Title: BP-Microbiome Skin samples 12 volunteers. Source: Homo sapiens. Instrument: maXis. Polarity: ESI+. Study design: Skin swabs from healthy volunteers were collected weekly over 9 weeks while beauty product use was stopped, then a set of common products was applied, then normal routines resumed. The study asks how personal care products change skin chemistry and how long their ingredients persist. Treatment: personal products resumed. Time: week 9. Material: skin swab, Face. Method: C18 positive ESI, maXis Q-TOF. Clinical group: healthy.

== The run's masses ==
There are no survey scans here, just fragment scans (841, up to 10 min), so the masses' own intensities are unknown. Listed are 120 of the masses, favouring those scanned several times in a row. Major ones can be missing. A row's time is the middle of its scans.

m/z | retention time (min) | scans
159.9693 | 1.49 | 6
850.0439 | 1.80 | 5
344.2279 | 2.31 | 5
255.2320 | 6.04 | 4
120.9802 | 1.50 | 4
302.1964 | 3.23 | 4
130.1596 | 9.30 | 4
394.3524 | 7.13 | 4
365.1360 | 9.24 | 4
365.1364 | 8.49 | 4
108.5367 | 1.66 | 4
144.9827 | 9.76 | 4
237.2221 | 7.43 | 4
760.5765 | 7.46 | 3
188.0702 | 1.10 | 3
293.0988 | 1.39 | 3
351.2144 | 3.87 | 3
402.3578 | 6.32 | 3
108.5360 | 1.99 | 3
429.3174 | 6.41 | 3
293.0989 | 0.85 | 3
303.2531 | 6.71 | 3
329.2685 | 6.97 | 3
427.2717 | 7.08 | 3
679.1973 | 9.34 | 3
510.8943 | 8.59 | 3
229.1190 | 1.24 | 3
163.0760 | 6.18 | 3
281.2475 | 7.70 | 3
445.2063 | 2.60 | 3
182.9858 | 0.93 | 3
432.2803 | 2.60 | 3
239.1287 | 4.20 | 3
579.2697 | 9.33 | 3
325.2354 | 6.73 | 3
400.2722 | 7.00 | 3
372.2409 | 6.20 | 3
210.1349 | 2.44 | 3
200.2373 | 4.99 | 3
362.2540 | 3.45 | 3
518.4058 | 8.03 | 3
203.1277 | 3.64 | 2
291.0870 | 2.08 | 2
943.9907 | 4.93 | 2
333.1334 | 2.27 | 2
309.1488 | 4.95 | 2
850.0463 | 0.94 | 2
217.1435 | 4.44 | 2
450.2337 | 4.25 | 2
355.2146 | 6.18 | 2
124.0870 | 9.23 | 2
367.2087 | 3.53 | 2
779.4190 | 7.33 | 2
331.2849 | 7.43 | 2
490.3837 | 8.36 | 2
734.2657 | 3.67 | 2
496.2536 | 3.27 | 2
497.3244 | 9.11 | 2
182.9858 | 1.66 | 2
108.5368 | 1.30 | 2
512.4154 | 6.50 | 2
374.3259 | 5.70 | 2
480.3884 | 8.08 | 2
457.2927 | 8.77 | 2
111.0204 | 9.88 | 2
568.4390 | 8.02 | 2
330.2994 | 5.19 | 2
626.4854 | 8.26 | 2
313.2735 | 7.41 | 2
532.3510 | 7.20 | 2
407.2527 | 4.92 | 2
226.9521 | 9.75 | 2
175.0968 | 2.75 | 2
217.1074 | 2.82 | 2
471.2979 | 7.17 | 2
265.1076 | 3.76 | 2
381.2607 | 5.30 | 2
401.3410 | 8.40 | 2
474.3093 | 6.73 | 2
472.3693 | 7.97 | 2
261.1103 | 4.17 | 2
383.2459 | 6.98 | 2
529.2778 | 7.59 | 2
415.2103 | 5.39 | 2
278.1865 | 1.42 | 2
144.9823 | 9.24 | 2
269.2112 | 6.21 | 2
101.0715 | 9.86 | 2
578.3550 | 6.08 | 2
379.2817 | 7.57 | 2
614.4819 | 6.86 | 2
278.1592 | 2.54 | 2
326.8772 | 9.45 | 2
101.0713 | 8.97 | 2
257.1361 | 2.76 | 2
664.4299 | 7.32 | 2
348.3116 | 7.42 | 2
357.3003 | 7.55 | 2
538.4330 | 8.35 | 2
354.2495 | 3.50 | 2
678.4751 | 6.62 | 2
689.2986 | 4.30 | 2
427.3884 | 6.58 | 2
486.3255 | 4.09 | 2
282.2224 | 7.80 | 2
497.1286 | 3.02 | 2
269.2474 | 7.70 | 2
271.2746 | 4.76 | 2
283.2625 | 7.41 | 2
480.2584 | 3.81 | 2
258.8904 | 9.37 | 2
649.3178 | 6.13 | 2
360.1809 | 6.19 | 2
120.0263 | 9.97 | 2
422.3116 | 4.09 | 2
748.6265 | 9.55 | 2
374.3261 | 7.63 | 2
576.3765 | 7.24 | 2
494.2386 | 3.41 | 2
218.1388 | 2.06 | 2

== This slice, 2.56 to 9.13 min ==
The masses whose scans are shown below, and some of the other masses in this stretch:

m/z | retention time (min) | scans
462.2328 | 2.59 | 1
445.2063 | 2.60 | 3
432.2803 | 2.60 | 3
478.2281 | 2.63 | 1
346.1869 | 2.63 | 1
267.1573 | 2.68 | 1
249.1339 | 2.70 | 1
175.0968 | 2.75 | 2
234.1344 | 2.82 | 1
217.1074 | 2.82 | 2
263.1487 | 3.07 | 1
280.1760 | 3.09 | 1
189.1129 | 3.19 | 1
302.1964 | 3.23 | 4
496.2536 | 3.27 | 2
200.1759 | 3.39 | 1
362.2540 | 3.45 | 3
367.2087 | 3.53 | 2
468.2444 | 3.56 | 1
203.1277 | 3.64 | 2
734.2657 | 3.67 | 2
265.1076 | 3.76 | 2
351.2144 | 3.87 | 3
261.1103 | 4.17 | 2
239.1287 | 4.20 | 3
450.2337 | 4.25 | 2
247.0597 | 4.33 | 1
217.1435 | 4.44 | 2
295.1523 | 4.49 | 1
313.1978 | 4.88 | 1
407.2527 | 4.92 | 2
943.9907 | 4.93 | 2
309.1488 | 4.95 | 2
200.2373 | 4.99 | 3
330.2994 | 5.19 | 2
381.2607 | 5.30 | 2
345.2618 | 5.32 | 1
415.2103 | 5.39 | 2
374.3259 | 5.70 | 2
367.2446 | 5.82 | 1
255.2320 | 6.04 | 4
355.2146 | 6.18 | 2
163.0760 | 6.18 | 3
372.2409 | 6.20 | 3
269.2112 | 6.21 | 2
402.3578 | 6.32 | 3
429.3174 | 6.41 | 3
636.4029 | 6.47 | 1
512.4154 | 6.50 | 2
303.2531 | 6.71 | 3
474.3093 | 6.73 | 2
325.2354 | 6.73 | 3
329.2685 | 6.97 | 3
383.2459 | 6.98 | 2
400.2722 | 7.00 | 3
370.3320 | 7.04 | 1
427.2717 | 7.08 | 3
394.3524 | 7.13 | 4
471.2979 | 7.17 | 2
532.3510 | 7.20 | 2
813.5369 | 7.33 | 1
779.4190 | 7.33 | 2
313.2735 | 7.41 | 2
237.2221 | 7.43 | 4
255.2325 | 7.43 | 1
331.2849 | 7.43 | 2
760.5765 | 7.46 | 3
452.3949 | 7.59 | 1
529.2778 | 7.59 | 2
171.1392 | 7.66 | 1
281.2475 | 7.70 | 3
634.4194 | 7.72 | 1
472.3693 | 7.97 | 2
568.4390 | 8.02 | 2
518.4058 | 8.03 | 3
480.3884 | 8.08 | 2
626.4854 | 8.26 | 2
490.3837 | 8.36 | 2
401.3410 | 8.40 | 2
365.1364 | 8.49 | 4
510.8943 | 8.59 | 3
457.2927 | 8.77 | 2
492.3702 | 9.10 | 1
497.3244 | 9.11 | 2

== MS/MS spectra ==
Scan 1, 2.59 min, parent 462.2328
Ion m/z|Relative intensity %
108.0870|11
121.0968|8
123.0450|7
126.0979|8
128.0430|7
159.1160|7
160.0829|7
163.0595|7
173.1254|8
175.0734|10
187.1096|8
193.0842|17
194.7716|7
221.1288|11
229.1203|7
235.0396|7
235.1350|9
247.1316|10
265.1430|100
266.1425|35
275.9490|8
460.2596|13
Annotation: Tentative composition C21H36NO10+.
Chance of each structure for C21H32O10 [M+NH4]+:
dihydrophaseic acid 4-O-glucoside, CC(C=CC1(O)C2(C)COC1(C)CC(OC1OC(CO)C(O)C(O)C1O)C2)=CC(=O)O, p=21%
other, p=79%
Fragment ions:
123.0450 C7H7O2+
159.1160 C12H15+
163.0595 C6H11O5+
193.0842 C11H13O3+
229.1203 C15H17O2+
247.1316 C15H19O3+
265.1430 C15H21O4+

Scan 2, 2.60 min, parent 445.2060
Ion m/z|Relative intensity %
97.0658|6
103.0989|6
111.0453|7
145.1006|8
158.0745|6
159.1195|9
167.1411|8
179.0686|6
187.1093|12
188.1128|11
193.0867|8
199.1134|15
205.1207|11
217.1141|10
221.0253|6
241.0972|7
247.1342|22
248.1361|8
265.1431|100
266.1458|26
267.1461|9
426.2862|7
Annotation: [M+H]+ of C21H32O10; probably dihydrophaseic acid 4-O-glucoside, CC(C=CC1(O)C2(C)COC1(C)CC(OC1OC(CO)C(O)C(O)C1O)C2)=CC(=O)O or a near isomer. Likely class: Prenol lipids.
Fragment ions:
97.0658 C6H9O+
111.0453 C6H7O2+
145.1006 C11H13+
179.0686 C10H11O3+
193.0867 C11H13O3+
205.1207 C13H17O2+
247.1342 C15H19O3+
265.1431 C15H21O4+

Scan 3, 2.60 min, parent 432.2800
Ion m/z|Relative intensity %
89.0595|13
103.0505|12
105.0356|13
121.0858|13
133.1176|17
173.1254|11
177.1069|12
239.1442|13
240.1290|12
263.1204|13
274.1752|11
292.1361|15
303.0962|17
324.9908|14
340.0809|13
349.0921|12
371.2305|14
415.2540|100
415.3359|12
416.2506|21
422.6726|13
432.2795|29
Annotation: The ion is C18H42NO10+. A better scan would help confirm this. Much of the strong signal is not assigned to this ion.

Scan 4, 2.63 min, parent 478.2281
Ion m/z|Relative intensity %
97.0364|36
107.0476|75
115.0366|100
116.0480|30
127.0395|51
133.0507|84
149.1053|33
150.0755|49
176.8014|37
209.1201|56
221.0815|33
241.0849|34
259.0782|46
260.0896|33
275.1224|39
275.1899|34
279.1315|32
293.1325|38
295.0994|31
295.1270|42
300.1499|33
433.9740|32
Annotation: Tentative composition C21H36NO11+.
Fragment ions:
107.0476 C7H7O+
127.0395 C6H7O3+
133.0507 C5H9O4+
150.0755 C5H12NO4+
221.0815 C12H13O4+
241.0849 C15H13O3+
260.0896 C14H14NO4+
295.0994 C11H19O9+

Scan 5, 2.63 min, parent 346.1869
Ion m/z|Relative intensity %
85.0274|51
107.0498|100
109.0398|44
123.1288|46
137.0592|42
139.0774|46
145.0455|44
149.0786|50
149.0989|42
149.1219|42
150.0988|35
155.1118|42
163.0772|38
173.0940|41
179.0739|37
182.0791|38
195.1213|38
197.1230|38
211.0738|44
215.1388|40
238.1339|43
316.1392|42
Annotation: Tentative composition C16H28NO7+. A better scan would help confirm this. Much of the strong signal is not assigned to this ion.

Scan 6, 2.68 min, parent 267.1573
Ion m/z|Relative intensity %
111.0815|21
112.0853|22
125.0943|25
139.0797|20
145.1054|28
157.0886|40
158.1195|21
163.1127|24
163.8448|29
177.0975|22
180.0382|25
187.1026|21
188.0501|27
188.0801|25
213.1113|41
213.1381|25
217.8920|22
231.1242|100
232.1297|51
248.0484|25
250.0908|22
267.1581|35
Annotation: Tentative composition C15H23O4+. A better scan would help confirm this. Much of the strong signal is not assigned to this ion.

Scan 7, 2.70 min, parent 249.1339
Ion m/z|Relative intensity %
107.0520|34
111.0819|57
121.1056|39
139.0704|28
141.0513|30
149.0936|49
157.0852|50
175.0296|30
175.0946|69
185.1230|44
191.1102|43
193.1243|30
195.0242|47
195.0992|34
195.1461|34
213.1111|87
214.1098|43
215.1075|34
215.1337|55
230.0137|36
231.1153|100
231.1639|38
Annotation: Tentative composition C11H21O6+. This ion alone may not settle the call. Much of the strong signal is not assigned to this ion.

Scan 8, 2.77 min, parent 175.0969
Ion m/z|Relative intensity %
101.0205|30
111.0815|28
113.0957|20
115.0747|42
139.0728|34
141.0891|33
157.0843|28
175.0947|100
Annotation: Ion C8H15O4+, likely [M+H]+ of C8H14O4; structure open.
Chance of each structure for C8H14O4 [M+H]+:
5-hydroxy-6-methoxy-4,4-dimethyloxan-2-one, COC1OC(=O)CC(C)(C)C1O, p=16%
other, p=84%
Fragment ions:
111.0815 C7H11O+ (CH2O2 + H2O lost)
113.0957 C7H13O+ (CH2O3 lost)
115.0747 C6H11O2+ (C2H4O2 lost)
157.0843 C8H13O3+ (H2O lost)
175.0947 C8H15O4+ (precursor)

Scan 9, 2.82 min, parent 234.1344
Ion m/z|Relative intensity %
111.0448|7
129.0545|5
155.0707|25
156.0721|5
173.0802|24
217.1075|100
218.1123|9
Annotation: The ion is C10H20NO5+.
Fragment ions:
111.0448 C6H7O2+
129.0545 C6H9O3+
155.0707 C8H11O3+
173.0802 C8H13O4+ (C2H7NO lost)
217.1075 C10H17O5+ (NH3 lost)

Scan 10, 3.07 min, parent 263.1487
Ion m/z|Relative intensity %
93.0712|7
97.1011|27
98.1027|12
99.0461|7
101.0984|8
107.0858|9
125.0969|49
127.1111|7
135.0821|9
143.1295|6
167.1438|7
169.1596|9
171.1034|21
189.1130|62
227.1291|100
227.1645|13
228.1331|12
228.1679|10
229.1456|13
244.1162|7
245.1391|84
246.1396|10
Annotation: Tentatively the lipid MG 9:1;O2 (C12H22O6, [M+H]+).
Fragment ions:
93.0712 C7H9+
97.1011 C7H13+
107.0858 C8H11+
125.0969 C8H13O+
127.1111 C8H15O+
167.1438 C11H19O+ (CH4O5 lost)
189.1130 C9H17O4+ (C3H6O2 lost)
227.1291 C12H19O4+ (2 H2O lost)
245.1391 C12H21O5+ (H2O lost)

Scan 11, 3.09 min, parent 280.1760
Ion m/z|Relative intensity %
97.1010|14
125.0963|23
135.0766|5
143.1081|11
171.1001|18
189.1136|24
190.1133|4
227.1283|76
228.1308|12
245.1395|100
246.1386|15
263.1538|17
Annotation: Comes out with scan 10, and the two masses fit one molecule, C12H22O6, as [M+H]+ there and [M+NH4]+ here. The ion is then C12H26NO6+.
Fragment ions:
97.1010 C7H13+
125.0963 C8H13O+
171.1001 C9H15O3+
189.1136 C9H17O4+ (C3H9NO2 lost)
227.1283 C12H19O4+ (2 H2O + NH3 lost)
245.1395 C12H21O5+ (H2O + NH3 lost)

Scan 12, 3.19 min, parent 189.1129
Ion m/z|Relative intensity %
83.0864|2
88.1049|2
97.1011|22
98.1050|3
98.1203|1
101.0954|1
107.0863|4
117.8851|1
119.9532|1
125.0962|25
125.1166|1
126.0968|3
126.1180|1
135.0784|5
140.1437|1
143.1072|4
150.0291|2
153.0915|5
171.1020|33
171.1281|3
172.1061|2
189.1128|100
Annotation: [M+H]+, C9H16O4, O=C(O)CCCCCCCC(=O)O, Azelaic acid [level 2]. Class: Fatty Acyls.
Fragment ions:
83.0864 C6H11+
97.1011 C7H13+ (C2H4O4 lost)
107.0863 C8H11+
125.0962 C8H13O+ (CH2O2 + H2O lost)
143.1072 C8H15O2+ (CH2O2 lost)
153.0915 C9H13O2+ (2 H2O lost)
171.1020 C9H15O3+ (H2O lost)
189.1128 C9H17O4+ (precursor)

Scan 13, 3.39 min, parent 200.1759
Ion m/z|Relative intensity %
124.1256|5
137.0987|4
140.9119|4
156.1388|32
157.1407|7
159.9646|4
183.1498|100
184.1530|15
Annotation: The ion is C10H22N3O+. This ion alone may not settle the call.
Fragment ions:
156.1388 C9H18NO+ (CH4N2 lost)
183.1498 C10H19N2O+ (NH3 lost)

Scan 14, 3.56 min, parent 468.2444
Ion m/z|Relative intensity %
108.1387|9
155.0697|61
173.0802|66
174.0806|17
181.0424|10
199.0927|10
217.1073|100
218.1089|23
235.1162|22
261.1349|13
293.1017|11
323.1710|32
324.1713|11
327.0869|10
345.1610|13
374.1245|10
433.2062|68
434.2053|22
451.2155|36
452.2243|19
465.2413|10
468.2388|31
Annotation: The ion is C20H38NO11+. Likely class: Carboxylic acids and derivatives.
Fragment ions:
155.0697 C8H11O3+
173.0802 C8H13O4+
217.1073 C10H17O5+
235.1162 C10H19O6+
261.1349 C12H21O6+
323.1710 C14H27O8+
433.2062 C20H33O10+ (H2O + NH3 lost)
434.2053 C19H32NO10+
451.2155 C20H35O11+ (NH3 lost)
468.2388 C20H38NO11+ (precursor)

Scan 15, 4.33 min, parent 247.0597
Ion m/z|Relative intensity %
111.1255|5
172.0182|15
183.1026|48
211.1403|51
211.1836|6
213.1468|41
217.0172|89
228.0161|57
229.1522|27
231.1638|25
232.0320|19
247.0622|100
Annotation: Tentative composition C13H11O5+. Much of the strong signal is not assigned to this ion.

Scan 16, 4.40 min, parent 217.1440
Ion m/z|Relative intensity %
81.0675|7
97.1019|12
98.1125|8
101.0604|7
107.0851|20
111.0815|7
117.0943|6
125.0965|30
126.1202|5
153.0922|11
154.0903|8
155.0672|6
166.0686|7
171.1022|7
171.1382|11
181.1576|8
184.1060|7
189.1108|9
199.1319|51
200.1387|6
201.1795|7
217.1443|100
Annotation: Ion C11H21O4+, likely [M+H]+ of C11H20O4; structure open.
Chance of each structure for C11H20O4 [M+H]+:
azelaic acid monoethyl ester, CCOC(=O)CCCCCCCC(=O)O, p=29%
other, p=71%
Fragment ions:
97.1019 C7H13+
101.0604 C5H9O2+
107.0851 C8H11+
111.0815 C7H11O+
125.0965 C8H13O+ (C3H8O3 lost)
153.0922 C9H13O2+
171.1022 C9H15O3+ (C2H6O lost)
171.1382 C10H19O2+ (CH2O2 lost)
189.1108 C9H17O4+ (C2H4 lost)
199.1319 C11H19O3+ (H2O lost)
217.1443 C11H21O4+ (precursor)

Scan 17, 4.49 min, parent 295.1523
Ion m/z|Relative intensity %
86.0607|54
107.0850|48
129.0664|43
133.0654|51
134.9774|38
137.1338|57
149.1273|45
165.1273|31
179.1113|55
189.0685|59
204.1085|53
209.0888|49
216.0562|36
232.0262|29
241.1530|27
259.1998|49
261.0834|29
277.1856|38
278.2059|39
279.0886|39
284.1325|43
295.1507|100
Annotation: Tentative composition C14H24NaO5+. This ion alone may not settle the call. Much of the strong signal is not assigned to this ion.

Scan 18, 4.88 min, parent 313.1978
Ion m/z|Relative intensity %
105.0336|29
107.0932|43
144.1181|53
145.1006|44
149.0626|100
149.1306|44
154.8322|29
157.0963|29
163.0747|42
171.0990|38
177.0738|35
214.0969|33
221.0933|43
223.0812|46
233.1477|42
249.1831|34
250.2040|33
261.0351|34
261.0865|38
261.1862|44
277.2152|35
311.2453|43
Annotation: Losses from the precursor: CH2O2 + H2O to 249.1831.

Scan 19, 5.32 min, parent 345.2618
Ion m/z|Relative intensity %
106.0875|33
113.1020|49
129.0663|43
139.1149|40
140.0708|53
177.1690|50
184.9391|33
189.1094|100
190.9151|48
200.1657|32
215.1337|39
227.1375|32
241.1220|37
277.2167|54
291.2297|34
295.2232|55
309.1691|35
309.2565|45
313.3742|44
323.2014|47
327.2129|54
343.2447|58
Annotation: Losses from the precursor: 3 H2O to 291.2297. Low-mass fragments fit 106.0875 C4H12NO2+.

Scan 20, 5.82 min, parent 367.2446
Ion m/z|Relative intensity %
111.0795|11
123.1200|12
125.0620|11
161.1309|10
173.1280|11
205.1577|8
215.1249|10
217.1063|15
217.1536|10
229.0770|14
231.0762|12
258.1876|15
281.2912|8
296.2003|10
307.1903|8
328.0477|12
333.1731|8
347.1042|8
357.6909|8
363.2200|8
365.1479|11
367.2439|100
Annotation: Tentative composition C19H36NaO5+. This ion alone may not settle the call.

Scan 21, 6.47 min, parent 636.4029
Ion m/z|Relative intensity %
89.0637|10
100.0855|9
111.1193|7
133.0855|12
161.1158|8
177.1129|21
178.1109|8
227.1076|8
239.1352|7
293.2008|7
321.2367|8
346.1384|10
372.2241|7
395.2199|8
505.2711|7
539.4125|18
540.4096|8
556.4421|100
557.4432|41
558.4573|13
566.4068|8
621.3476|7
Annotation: Tentative composition C28H62NO12S+. A better scan would help confirm this.

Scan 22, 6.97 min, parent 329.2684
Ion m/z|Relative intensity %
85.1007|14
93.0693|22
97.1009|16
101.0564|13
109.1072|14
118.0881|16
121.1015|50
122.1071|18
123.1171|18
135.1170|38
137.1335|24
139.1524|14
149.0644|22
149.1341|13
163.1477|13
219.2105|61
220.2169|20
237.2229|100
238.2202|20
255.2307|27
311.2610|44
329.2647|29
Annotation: The ion is C19H37O4+.
Fragment ions:
85.1007 C6H13+
93.0693 C7H9+
97.1009 C7H13+
121.1015 C9H13+
123.1171 C9H15+
135.1170 C10H15+
137.1335 C10H17+
163.1477 C12H19+
219.2105 C16H27+
237.2229 C16H29O+ (C3H8O3 lost)
255.2307 C16H31O2+ (C3H6O2 lost)
329.2647 C19H37O4+ (precursor)

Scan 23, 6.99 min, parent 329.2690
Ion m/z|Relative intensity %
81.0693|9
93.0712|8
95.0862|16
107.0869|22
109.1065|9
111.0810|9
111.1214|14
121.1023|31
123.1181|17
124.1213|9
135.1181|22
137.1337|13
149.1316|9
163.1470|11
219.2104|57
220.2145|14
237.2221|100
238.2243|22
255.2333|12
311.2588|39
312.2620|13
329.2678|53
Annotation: The ion is C19H37O4+.
Fragment ions:
81.0693 C6H9+
93.0712 C7H9+
95.0862 C7H11+
107.0869 C8H11+
111.0810 C7H11O+
121.1023 C9H13+
123.1181 C9H15+
135.1181 C10H15+
137.1337 C10H17+
149.1316 C11H17+
163.1470 C12H19+
219.2104 C16H27+
237.2221 C16H29O+ (C3H8O3 lost)
255.2333 C16H31O2+ (C3H6O2 lost)
311.2588 C19H35O3+ (H2O lost)
329.2678 C19H37O4+ (precursor)

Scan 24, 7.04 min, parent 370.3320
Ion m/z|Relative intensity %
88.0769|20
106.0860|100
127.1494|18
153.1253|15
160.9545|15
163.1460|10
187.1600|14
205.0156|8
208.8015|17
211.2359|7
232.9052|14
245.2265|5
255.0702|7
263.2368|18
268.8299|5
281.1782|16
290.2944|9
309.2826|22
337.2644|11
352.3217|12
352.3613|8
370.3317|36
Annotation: The ion is C22H44NO3+.
Fragment ions:
88.0769 C4H10NO+
106.0860 C4H12NO2+
127.1494 C9H19+
352.3217 C22H42NO2+ (H2O lost)
370.3317 C22H44NO3+ (precursor)

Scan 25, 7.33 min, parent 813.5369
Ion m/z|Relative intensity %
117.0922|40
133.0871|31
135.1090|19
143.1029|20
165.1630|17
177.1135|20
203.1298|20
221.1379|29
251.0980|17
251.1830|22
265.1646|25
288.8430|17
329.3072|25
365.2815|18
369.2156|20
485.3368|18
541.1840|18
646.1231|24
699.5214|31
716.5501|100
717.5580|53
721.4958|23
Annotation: Low-mass fragments fit 117.0922 C6H13O2+.

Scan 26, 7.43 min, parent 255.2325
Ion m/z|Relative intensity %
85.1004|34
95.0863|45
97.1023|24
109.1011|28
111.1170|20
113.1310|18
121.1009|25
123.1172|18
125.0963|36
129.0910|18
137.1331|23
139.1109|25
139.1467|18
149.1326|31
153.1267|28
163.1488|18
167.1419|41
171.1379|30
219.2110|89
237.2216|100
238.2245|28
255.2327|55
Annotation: The ion is C16H31O2+.
Fragment ions:
85.1004 C6H13+
95.0863 C7H11+
97.1023 C7H13+
109.1011 C8H13+
111.1170 C8H15+
113.1310 C8H17+
121.1009 C9H13+
123.1172 C9H15+
125.0963 C8H13O+
129.0910 C7H13O2+
137.1331 C10H17+
139.1109 C9H15O+
139.1467 C10H19+
153.1267 C10H17O+
167.1419 C11H19O+ (C5H12O lost)
171.1379 C10H19O2+ (C6H12 lost)
219.2110 C16H27+ (2 H2O lost)
237.2216 C16H29O+ (H2O lost)
255.2327 C16H31O2+ (precursor)

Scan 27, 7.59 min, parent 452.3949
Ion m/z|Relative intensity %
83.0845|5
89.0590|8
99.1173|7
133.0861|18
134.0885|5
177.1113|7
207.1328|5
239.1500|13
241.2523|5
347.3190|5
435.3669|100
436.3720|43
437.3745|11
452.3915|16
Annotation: Ion C24H54NO6+, likely [M+NH4]+ of C24H50O6; structure open. Likely class: Organooxygen compounds.
Chance of each structure for C24H50O6 [M+NH4]+:
CCCCCCCCCCCCCCOCCOCCOCCOCCOCCO, p=52%
other, p=48%
Fragment ions:
83.0845 C6H11+
99.1173 C7H15+
239.1500 C10H23O6+
241.2523 C16H33O+
435.3669 C24H51O6+ (NH3 lost)
452.3915 C24H54NO6+ (precursor)

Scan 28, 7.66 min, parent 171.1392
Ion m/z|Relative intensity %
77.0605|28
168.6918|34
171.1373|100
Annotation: Tentative composition C10H19O2+. Possibly formed in the source.

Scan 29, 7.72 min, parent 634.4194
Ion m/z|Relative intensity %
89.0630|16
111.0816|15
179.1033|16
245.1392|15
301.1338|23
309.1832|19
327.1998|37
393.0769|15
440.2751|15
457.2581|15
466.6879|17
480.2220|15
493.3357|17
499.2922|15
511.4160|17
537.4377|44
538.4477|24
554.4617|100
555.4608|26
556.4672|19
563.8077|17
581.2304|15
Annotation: Losses from the precursor: SO3 to 554.4617. Low-mass fragments fit 111.0816 C7H11O+.

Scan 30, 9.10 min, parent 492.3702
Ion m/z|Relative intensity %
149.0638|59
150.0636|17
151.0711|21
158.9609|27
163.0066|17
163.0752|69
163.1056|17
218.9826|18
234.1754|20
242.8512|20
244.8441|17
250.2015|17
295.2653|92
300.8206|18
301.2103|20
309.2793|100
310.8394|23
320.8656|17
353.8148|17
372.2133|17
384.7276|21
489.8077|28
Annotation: Tentative composition C29H50NO5+. Much of the strong signal is not assigned to this ion.

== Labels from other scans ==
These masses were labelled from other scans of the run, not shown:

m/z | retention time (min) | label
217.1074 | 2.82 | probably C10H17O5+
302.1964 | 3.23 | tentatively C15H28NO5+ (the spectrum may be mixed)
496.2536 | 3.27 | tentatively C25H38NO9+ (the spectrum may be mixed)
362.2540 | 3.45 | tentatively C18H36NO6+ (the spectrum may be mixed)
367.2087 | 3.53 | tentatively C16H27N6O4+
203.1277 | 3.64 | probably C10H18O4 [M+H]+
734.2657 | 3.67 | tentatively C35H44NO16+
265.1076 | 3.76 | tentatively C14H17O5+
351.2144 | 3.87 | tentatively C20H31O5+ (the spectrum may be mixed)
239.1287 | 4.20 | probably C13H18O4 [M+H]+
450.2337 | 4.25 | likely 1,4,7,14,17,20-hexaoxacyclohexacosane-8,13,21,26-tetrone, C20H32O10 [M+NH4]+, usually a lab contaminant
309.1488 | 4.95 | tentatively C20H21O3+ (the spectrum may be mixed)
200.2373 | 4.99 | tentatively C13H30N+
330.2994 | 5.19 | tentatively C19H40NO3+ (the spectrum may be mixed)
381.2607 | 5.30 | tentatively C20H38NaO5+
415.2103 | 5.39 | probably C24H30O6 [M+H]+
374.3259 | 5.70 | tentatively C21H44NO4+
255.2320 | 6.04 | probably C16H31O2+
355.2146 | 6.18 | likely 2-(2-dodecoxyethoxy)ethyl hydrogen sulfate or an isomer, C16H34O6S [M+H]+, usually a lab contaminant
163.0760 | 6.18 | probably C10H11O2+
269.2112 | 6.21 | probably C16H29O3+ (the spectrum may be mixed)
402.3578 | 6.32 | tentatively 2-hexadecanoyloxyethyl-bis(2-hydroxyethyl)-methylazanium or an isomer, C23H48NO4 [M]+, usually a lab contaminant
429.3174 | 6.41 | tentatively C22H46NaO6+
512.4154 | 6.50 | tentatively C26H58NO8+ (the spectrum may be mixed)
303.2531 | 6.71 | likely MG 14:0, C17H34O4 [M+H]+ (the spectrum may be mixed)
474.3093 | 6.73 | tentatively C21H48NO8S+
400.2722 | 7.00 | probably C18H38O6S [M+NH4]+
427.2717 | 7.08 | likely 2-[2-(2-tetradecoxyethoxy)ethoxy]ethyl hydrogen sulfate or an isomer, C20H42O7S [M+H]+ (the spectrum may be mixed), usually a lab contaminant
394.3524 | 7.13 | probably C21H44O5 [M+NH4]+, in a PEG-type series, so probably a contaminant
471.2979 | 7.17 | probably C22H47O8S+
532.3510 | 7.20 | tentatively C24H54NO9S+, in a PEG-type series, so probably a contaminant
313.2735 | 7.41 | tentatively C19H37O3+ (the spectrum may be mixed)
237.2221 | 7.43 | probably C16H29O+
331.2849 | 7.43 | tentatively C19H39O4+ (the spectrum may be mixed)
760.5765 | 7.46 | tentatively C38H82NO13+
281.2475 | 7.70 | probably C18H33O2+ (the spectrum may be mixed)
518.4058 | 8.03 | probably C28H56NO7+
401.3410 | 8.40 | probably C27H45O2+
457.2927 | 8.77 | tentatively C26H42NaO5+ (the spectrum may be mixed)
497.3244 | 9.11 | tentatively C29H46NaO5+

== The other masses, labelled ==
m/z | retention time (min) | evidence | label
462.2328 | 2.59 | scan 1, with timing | probably [M+NH4]+ of the molecule that gives 445.2063 (likely dihydrophaseic acid 4-O-glucoside or an isomer)
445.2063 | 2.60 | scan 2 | likely dihydrophaseic acid 4-O-glucoside or an isomer, C21H32O10 [M+H]+
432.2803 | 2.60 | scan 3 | probably C18H42NO10+ (the spectrum may be mixed)
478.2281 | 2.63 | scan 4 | tentatively C21H36NO11+
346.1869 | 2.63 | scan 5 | tentatively C16H28NO7+ (the spectrum may be mixed)
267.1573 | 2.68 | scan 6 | tentatively C15H23O4+ (the spectrum may be mixed)
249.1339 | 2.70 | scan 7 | tentatively C11H21O6+ (the spectrum may be mixed)
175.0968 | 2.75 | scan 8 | probably C8H14O4 [M+H]+
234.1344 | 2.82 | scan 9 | C10H20NO5+
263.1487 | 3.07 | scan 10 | tentatively MG 9:1;O2, C12H22O6 [M+H]+
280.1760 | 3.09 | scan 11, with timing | probably [M+NH4]+ of the molecule that gives 263.1487 (tentatively MG 9:1;O2)
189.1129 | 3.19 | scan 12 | putatively Azelaic acid, C9H16O4 [M+H]+
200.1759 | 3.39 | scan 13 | probably C10H22N3O+
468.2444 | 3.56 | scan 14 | C20H38NO11+
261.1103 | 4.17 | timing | probably [M+Na]+ of the molecule that gives 239.1287 (C13H18O4)
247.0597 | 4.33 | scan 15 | tentatively C13H11O5+ (the spectrum may be mixed)
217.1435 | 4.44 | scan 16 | probably C11H20O4 [M+H]+
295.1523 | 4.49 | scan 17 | tentatively C14H24NaO5+ (the spectrum may be mixed)
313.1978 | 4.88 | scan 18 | unassigned
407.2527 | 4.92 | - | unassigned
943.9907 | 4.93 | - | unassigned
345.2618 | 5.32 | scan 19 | unassigned
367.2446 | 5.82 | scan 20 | tentatively C19H36NaO5+
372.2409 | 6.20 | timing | probably [M+NH4]+ of the molecule that gives 355.2146 (likely 2-(2-dodecoxyethoxy)ethyl hydrogen sulfate or an isomer), usually a lab contaminant
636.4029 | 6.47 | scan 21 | tentatively C28H62NO12S+
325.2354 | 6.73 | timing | probably [M+Na]+ of the molecule that gives 303.2531 (likely MG 14:0)
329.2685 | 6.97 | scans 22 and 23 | C19H37O4+
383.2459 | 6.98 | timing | probably [M+H]+ of the molecule that gives 400.2722 (C18H38O6S)
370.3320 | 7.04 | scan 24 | C22H44NO3+
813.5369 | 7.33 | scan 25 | unassigned
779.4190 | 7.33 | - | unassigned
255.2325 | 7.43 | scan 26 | C16H31O2+
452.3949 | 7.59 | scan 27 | probably C24H50O6 [M+NH4]+
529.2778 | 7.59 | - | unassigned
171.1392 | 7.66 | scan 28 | tentatively C10H19O2+
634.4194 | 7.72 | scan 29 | unassigned
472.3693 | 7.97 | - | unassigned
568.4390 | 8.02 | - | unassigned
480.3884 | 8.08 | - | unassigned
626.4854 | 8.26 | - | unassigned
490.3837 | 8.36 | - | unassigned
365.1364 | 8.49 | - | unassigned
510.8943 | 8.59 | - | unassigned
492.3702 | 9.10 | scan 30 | tentatively C29H50NO5+ (the spectrum may be mixed)

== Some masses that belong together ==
- At 2.60 min, 2 masses probably come from one molecule, likely dihydrophaseic acid 4-O-glucoside or an isomer (C21H32O10): 445.2063 [M+H]+ and 462.2328 [M+NH4]+.
- At 3.07 min, 2 masses probably come from one molecule, tentatively MG 9:1;O2 (C12H22O6): 263.1487 [M+H]+ and 280.1760 [M+NH4]+.
- At 4.20 min, 2 masses probably come from one molecule, C13H18O4: 239.1287 [M+H]+ and 261.1103 [M+Na]+.
- At 6.18 min, 2 masses probably come from one molecule, likely 2-(2-dodecoxyethoxy)ethyl hydrogen sulfate or an isomer (C16H34O6S), usually a lab contaminant: 355.2146 [M+H]+ and 372.2409 [M+NH4]+.
- At 6.71 min, 2 masses probably come from one molecule, likely MG 14:0 (C17H34O4): 303.2531 [M+H]+ and 325.2354 [M+Na]+.
- At 7.00 min, 2 masses probably come from one molecule, C18H38O6S: 400.2722 [M+NH4]+ and 383.2459 [M+H]+.